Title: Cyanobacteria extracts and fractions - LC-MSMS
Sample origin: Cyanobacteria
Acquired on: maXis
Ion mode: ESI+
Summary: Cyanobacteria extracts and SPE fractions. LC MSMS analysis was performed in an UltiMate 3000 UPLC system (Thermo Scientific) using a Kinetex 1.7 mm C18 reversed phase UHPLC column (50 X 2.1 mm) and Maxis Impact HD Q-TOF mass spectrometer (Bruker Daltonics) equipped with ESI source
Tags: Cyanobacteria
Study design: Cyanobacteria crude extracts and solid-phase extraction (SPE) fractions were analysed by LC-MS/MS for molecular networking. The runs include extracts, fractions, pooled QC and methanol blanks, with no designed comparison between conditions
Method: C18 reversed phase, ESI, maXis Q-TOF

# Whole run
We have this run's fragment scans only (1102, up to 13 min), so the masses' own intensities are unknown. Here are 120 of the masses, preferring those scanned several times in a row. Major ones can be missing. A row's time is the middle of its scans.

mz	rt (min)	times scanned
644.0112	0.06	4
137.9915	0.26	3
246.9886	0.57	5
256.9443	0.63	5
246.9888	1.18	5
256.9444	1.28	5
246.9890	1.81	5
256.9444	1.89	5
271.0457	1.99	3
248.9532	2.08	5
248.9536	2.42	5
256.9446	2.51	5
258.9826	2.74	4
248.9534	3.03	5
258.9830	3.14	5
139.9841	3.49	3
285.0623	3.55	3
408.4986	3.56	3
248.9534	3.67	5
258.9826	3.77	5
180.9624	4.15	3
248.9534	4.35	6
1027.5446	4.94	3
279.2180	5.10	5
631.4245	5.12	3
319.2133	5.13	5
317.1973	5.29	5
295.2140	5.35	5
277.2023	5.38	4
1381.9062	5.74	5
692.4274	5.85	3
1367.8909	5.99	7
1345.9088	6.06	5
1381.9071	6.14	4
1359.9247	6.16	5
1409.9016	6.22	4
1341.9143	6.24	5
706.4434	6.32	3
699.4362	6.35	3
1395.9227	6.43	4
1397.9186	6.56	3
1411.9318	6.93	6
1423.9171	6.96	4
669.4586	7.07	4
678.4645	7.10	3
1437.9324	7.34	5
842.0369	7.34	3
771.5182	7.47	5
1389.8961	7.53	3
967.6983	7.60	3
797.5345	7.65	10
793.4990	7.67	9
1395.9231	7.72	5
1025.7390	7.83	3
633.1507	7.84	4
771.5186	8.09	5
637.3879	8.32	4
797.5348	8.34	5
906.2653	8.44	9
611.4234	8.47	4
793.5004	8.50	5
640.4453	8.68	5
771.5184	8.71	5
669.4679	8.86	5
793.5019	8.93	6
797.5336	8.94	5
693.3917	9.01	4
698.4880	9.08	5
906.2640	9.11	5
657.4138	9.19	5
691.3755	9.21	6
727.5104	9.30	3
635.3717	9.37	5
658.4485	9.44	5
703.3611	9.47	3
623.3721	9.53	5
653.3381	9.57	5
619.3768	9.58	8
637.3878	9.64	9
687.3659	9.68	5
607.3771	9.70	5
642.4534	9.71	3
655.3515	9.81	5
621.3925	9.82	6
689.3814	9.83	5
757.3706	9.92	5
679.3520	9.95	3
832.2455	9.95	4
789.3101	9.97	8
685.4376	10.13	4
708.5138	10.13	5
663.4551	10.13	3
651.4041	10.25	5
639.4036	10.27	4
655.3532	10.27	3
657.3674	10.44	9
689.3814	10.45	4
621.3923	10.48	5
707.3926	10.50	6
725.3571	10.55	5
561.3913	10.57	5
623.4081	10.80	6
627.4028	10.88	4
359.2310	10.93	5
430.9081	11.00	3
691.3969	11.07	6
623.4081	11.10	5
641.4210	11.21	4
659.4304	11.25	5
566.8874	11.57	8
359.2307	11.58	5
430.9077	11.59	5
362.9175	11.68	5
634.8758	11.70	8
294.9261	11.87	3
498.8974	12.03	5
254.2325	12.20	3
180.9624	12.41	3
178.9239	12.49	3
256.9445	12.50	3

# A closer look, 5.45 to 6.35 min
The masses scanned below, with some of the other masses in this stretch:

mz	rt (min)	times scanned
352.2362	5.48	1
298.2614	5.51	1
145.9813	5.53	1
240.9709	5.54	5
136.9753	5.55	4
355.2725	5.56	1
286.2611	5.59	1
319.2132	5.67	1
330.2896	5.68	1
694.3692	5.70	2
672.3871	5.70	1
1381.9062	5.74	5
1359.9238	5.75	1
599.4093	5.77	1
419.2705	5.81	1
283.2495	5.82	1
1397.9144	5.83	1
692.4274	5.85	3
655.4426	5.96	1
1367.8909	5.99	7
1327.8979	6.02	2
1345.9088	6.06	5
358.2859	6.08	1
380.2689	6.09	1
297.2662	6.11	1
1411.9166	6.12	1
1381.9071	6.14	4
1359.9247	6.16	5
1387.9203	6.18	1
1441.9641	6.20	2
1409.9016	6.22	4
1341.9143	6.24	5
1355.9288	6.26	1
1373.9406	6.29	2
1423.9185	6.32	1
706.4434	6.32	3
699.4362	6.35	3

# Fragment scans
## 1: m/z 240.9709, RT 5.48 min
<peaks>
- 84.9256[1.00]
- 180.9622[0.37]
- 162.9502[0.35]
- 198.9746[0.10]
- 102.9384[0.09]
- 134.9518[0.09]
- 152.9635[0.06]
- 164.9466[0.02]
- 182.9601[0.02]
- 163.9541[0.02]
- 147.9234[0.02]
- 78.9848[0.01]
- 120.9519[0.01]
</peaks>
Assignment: Likely inorganic or metal-containing ion. (p = 0.80)

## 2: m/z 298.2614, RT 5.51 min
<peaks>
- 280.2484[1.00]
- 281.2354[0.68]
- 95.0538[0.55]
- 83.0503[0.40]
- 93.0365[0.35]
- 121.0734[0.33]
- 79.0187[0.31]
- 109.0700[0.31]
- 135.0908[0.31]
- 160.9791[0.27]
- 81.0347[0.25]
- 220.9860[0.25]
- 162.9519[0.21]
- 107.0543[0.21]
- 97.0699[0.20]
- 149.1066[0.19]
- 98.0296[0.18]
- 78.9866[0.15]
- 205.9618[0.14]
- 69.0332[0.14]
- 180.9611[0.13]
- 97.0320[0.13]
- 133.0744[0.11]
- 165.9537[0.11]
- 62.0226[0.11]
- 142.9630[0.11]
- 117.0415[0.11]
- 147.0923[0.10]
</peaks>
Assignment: Neutral losses: NH3 to 281.2354, H2O to 280.2484. No formula scored well. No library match.

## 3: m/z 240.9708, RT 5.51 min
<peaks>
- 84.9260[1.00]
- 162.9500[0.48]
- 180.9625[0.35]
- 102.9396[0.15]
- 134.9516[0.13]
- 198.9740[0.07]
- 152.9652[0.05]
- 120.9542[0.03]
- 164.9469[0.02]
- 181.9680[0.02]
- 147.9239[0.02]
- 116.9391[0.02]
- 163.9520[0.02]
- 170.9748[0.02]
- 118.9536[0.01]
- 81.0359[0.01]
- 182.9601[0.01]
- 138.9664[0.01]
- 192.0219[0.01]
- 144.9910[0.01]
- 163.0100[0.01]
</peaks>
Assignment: Likely inorganic or metal-containing ion. (p = 0.80)

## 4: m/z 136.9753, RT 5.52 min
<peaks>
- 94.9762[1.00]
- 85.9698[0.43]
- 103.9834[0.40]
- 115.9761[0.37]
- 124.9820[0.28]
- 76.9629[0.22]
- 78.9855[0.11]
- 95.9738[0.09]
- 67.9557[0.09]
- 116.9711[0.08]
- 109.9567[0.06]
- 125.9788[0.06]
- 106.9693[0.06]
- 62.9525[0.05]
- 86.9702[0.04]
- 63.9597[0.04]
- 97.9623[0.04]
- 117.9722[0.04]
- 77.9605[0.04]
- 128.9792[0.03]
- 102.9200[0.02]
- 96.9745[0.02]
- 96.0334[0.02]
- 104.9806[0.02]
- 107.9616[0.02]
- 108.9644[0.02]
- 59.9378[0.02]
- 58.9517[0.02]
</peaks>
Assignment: Likely inorganic or metal-containing ion. (p = 0.80)

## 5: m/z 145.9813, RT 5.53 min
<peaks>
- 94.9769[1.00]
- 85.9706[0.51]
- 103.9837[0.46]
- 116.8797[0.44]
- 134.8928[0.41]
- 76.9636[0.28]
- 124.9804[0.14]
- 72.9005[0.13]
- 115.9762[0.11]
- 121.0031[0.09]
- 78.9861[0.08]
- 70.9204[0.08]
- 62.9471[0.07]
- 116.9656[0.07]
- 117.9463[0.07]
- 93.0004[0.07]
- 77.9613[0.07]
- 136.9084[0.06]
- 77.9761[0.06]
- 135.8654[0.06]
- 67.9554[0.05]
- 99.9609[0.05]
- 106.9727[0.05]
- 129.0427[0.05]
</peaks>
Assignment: Likely inorganic or metal-containing ion. (p = 0.80)

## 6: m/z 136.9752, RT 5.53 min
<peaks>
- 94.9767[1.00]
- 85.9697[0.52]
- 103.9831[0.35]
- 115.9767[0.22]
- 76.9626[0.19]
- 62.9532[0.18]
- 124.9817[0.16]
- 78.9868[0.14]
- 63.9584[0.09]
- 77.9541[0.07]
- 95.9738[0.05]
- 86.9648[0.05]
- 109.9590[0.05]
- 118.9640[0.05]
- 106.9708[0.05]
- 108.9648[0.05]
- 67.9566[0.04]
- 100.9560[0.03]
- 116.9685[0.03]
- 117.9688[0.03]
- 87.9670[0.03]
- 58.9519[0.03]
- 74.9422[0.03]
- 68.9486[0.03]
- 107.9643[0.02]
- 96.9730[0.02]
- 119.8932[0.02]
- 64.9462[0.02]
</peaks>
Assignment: Likely inorganic or metal-containing ion. (p = 0.80)

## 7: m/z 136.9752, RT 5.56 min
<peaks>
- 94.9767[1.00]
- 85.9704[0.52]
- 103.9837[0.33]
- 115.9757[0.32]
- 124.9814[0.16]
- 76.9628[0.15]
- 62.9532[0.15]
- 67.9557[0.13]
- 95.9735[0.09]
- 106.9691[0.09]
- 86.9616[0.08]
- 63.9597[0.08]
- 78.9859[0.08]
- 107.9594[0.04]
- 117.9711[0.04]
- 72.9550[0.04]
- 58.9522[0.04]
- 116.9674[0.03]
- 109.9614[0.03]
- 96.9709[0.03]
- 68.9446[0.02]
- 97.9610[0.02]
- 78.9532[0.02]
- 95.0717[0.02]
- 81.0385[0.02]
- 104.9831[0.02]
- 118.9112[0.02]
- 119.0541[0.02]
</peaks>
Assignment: Likely inorganic or metal-containing ion. (p = 0.80)

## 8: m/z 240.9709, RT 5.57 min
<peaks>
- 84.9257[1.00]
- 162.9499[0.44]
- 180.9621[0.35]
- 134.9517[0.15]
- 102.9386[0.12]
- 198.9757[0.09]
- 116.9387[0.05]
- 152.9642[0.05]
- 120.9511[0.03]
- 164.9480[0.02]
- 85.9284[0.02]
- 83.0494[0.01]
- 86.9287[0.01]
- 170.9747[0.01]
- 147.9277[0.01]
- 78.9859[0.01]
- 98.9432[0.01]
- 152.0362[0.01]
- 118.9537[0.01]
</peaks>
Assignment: Likely inorganic or metal-containing ion. (p = 0.80)

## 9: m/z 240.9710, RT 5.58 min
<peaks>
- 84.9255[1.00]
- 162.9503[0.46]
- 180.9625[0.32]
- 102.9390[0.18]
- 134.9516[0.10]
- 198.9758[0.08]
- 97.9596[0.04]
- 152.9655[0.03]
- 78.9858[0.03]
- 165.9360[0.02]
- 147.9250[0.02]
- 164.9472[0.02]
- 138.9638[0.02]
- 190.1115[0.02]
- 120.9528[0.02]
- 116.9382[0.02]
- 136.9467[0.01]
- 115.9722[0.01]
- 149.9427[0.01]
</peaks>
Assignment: Likely inorganic or metal-containing ion. (p = 0.80)

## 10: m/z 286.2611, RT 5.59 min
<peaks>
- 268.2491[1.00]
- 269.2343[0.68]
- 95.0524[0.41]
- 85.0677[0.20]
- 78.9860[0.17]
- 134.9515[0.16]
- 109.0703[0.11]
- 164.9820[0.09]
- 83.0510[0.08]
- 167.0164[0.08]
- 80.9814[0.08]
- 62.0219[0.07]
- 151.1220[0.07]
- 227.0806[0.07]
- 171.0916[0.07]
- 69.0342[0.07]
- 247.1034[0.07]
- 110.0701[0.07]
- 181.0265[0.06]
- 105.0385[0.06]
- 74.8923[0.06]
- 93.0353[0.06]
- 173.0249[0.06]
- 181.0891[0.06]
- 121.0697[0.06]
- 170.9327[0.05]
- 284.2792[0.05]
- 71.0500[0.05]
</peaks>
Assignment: Neutral losses: NH3 to 269.2343, H2O to 268.2491. No formula scored well. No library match.

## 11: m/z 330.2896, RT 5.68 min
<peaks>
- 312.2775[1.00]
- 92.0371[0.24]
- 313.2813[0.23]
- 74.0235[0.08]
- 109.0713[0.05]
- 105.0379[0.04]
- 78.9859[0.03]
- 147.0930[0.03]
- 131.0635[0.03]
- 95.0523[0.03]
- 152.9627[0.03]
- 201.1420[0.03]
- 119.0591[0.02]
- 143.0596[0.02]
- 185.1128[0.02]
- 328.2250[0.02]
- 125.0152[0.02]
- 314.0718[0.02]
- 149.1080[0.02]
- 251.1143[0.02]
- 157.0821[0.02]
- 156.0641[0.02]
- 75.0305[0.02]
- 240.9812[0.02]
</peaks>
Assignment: Neutral losses: H2O to 312.2775. No formula scored well. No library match.

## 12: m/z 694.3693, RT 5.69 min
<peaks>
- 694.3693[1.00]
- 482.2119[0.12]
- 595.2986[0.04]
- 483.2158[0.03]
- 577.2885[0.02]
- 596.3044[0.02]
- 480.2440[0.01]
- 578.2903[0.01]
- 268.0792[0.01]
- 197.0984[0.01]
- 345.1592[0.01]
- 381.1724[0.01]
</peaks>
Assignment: Likely palmyramide A, CCCC1OC(=O)C(C(C)C)N=C(O)C(C(C)C)N(C)C(=O)C2CCCN2C(=O)C(Cc2ccccc2)OC(=O)C(C)OC(=O)C1(C)C (C36H53N3O9, [M+Na]+). (p = 0.76).
Chance of each structure for C36H53N3O9 [M+Na]+:
palmyramide A, CCCC1OC(=O)C(C(C)C)N=C(O)C(C(C)C)N(C)C(=O)C2CCCN2C(=O)C(Cc2ccccc2)OC(=O)C(C)OC(=O)C1(C)C: 0.76
something else: 0.24

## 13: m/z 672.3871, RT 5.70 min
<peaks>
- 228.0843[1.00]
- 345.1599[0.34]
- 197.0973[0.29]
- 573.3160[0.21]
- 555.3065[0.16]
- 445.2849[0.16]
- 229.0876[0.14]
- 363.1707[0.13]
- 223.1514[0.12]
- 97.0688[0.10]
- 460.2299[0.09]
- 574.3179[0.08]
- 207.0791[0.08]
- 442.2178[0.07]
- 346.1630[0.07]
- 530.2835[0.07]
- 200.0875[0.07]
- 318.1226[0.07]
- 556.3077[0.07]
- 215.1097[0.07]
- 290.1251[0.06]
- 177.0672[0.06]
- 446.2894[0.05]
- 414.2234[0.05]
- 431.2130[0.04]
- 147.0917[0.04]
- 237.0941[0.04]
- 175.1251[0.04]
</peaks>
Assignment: Elutes with scan 12, and together they fit one molecule, C36H53N3O9, as [M+Na]+ there and [M+H]+ here. Likely palmyramide A, CCCC1OC(=O)C(C(C)C)N=C(O)C(C(C)C)N(C)C(=O)C2CCCN2C(=O)C(Cc2ccccc2)OC(=O)C(C)OC(=O)C1(C)C (C36H53N3O9, [M+H]+). Another ion of the same compound would help confirm this. (p = 0.71).
Peaks:
573.3160 C31H45N2O8+ loss of C5H9NO
555.3065 C31H43N2O7+
530.2835 C28H40N3O7+
318.1226 C19H16N3O2+
290.1251 C12H20NO7+
207.0791 C15H11O+
200.0875 C4H14N3O6+
197.0973 C14H13O+
177.0672 C9H9N2O2+
147.0917 C9H11N2+

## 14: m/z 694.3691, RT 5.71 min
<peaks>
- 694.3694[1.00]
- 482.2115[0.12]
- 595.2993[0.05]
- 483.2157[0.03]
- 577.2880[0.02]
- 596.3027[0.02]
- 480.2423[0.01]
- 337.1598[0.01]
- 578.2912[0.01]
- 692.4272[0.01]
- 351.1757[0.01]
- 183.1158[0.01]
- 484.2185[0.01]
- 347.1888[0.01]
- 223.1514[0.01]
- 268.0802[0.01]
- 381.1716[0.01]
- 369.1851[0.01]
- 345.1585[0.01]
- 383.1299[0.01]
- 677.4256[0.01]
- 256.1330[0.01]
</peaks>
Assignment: Likely palmyramide A, CCCC1OC(=O)C(C(C)C)N=C(O)C(C(C)C)N(C)C(=O)C2CCCN2C(=O)C(Cc2ccccc2)OC(=O)C(C)OC(=O)C1(C)C (C36H53N3O9, [M+Na]+). (p = 0.75).
Chance of each structure for C36H53N3O9 [M+Na]+:
palmyramide A, CCCC1OC(=O)C(C(C)C)N=C(O)C(C(C)C)N(C)C(=O)C2CCCN2C(=O)C(Cc2ccccc2)OC(=O)C(C)OC(=O)C1(C)C: 0.75
something else: 0.25
Peaks:
694.3694 precursor
381.1716 C23H25O5+

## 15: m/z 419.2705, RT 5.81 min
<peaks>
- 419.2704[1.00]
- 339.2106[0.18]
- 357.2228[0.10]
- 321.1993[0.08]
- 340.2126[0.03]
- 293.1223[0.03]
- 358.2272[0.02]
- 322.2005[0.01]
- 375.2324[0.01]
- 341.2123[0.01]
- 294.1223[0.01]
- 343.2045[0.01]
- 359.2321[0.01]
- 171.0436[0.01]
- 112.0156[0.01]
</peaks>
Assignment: Ranked ion formulas (unconfirmed): C27H35N2O2+ 0.57. The first would be C27H34N2O2 as [M+H]+. Under C27H35N2O2+: fragments: 375.2324 C26H31O2+, 357.2228 C26H29O+, 339.2106 C26H27+, 321.1993 C21H25N2O+. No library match.

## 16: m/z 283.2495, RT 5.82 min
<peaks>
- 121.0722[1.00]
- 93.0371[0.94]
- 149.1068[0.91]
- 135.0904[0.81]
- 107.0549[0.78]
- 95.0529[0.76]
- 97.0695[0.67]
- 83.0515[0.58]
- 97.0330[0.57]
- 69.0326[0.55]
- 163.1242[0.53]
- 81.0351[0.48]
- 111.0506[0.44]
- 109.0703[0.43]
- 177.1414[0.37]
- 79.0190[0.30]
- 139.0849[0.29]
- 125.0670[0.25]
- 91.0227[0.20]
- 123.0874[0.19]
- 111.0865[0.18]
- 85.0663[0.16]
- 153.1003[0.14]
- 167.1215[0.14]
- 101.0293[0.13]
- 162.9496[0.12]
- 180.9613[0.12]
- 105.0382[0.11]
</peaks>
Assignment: No formula scored well. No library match.

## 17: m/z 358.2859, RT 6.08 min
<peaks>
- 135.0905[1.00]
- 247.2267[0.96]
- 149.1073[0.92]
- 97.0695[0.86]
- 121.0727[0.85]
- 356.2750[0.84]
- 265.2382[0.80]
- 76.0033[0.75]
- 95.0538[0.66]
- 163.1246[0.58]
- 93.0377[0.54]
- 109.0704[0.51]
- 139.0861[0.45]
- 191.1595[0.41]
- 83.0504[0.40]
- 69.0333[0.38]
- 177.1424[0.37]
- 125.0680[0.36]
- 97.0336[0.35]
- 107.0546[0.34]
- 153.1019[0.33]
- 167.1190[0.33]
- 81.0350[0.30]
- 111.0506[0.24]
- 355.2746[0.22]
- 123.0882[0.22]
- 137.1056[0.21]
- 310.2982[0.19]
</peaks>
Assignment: No formula scored well. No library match.

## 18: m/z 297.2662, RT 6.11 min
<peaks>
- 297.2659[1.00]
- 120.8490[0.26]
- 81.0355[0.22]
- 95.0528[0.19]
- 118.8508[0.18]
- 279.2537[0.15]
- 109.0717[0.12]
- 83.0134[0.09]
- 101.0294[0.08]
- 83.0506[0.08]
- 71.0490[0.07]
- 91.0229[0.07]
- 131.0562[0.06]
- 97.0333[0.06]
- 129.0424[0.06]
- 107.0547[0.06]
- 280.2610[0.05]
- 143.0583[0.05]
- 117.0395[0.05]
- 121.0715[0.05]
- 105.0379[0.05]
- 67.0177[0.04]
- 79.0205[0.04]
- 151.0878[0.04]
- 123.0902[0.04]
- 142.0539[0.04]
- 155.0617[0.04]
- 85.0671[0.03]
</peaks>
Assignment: Neutral losses: H2O to 279.2537. No formula scored well. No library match.

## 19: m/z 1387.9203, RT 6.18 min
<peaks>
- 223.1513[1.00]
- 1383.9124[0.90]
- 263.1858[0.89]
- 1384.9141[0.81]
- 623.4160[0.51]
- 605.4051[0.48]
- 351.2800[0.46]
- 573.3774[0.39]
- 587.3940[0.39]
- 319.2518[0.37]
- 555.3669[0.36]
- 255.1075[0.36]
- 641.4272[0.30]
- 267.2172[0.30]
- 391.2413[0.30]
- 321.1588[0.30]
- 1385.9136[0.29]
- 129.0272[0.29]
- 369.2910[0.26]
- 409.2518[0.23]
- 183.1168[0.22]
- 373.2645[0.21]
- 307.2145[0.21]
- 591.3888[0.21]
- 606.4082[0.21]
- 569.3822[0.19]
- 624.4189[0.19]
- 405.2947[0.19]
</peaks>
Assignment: Tentative composition C78H131O20+. Another ion of the same compound would help confirm this. Some main peaks are unassigned, so the spectrum may be mixed.

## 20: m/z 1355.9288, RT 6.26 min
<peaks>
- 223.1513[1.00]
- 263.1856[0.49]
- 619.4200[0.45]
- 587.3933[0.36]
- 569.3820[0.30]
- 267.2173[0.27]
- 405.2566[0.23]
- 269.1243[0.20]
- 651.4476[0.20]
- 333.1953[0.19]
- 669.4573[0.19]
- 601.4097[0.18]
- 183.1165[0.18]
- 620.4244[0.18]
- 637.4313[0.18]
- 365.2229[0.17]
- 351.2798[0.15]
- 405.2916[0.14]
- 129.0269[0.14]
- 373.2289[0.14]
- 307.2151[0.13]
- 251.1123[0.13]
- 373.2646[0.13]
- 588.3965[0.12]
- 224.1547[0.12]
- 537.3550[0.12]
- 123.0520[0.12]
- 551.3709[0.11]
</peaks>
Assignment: Likely Symplocolide A, COC1CC(O)CC(=O)OC(C(C)C(O)C(C)CCC2CC(OC)CC(C)O2)C(C)C(O)CC(O)C(C)C(OC)CC2CC=CC(CC(OC)CC(O)CC(=O)OC(C(C)C(O)C(C)CCC3CC(OC)CC(C)O3)C(C)C(O)CC(O)C(C)C(OC)CC3CC=CC(C1)O3)O2 or a close isomer (C74H132O22, [M+H-H2O]+). Some main peaks are unassigned, so the spectrum may be mixed.

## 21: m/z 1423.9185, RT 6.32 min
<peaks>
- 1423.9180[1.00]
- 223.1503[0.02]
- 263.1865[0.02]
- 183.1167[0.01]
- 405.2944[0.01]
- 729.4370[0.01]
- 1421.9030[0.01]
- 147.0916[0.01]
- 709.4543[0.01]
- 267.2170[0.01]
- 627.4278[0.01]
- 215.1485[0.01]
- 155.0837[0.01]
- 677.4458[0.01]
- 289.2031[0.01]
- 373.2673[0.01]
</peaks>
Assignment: Tentative composition C75H132NaO23+. Another ion of the same compound would help confirm this. (p = 0.76).
Peaks:
1423.9180 precursor
405.2944 C23H42NaO4+
373.2673 C22H38NaO3+
289.2031 C15H29O5+
263.1865 C13H27O5+
223.1503 C17H19+
183.1167 C14H15+

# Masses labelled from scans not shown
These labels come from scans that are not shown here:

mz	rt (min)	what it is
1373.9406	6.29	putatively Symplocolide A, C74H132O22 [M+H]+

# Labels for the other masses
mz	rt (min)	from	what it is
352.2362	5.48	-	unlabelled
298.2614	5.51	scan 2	unlabelled
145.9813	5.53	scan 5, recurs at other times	probably an inorganic or metal-containing ion (perhaps background, or a peak's tail)
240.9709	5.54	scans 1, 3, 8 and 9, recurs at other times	probably an inorganic or metal-containing ion (perhaps background, or a peak's tail)
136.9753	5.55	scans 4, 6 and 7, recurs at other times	probably an inorganic or metal-containing ion (perhaps background, or a peak's tail)
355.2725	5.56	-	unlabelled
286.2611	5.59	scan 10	unlabelled
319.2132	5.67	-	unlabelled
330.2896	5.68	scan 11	unlabelled
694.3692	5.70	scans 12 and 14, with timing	probably [M+Na]+ of the molecule that gives 672.3871 (likely palmyramide A)
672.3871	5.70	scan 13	likely palmyramide A, C36H53N3O9 [M+H]+
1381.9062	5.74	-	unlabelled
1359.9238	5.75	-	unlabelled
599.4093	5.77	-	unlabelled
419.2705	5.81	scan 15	unlabelled
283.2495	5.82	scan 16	unlabelled
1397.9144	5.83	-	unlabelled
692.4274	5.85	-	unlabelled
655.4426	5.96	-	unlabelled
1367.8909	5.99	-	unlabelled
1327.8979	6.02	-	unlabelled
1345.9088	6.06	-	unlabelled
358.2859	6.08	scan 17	unlabelled
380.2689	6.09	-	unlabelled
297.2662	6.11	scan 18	unlabelled
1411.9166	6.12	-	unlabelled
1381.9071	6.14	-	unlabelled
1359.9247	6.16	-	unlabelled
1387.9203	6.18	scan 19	tentatively C78H131O20+ (the spectrum may be mixed)
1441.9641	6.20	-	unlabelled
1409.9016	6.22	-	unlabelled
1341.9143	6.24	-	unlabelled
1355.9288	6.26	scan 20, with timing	probably [M+H-H2O]+ of the molecule that gives 1373.9406 (putatively Symplocolide A)
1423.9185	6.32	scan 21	tentatively C75H132NaO23+
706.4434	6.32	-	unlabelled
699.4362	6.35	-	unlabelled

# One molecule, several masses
- At 5.70 min, 2 masses probably come from one molecule, likely palmyramide A (C36H53N3O9): 672.3871 [M+H]+ and 694.3692 [M+Na]+.
- At 6.29 min, 2 masses probably come from one molecule, putatively Symplocolide A (C74H132O22): 1373.9406 [M+H]+ and 1355.9288 [M+H-H2O]+.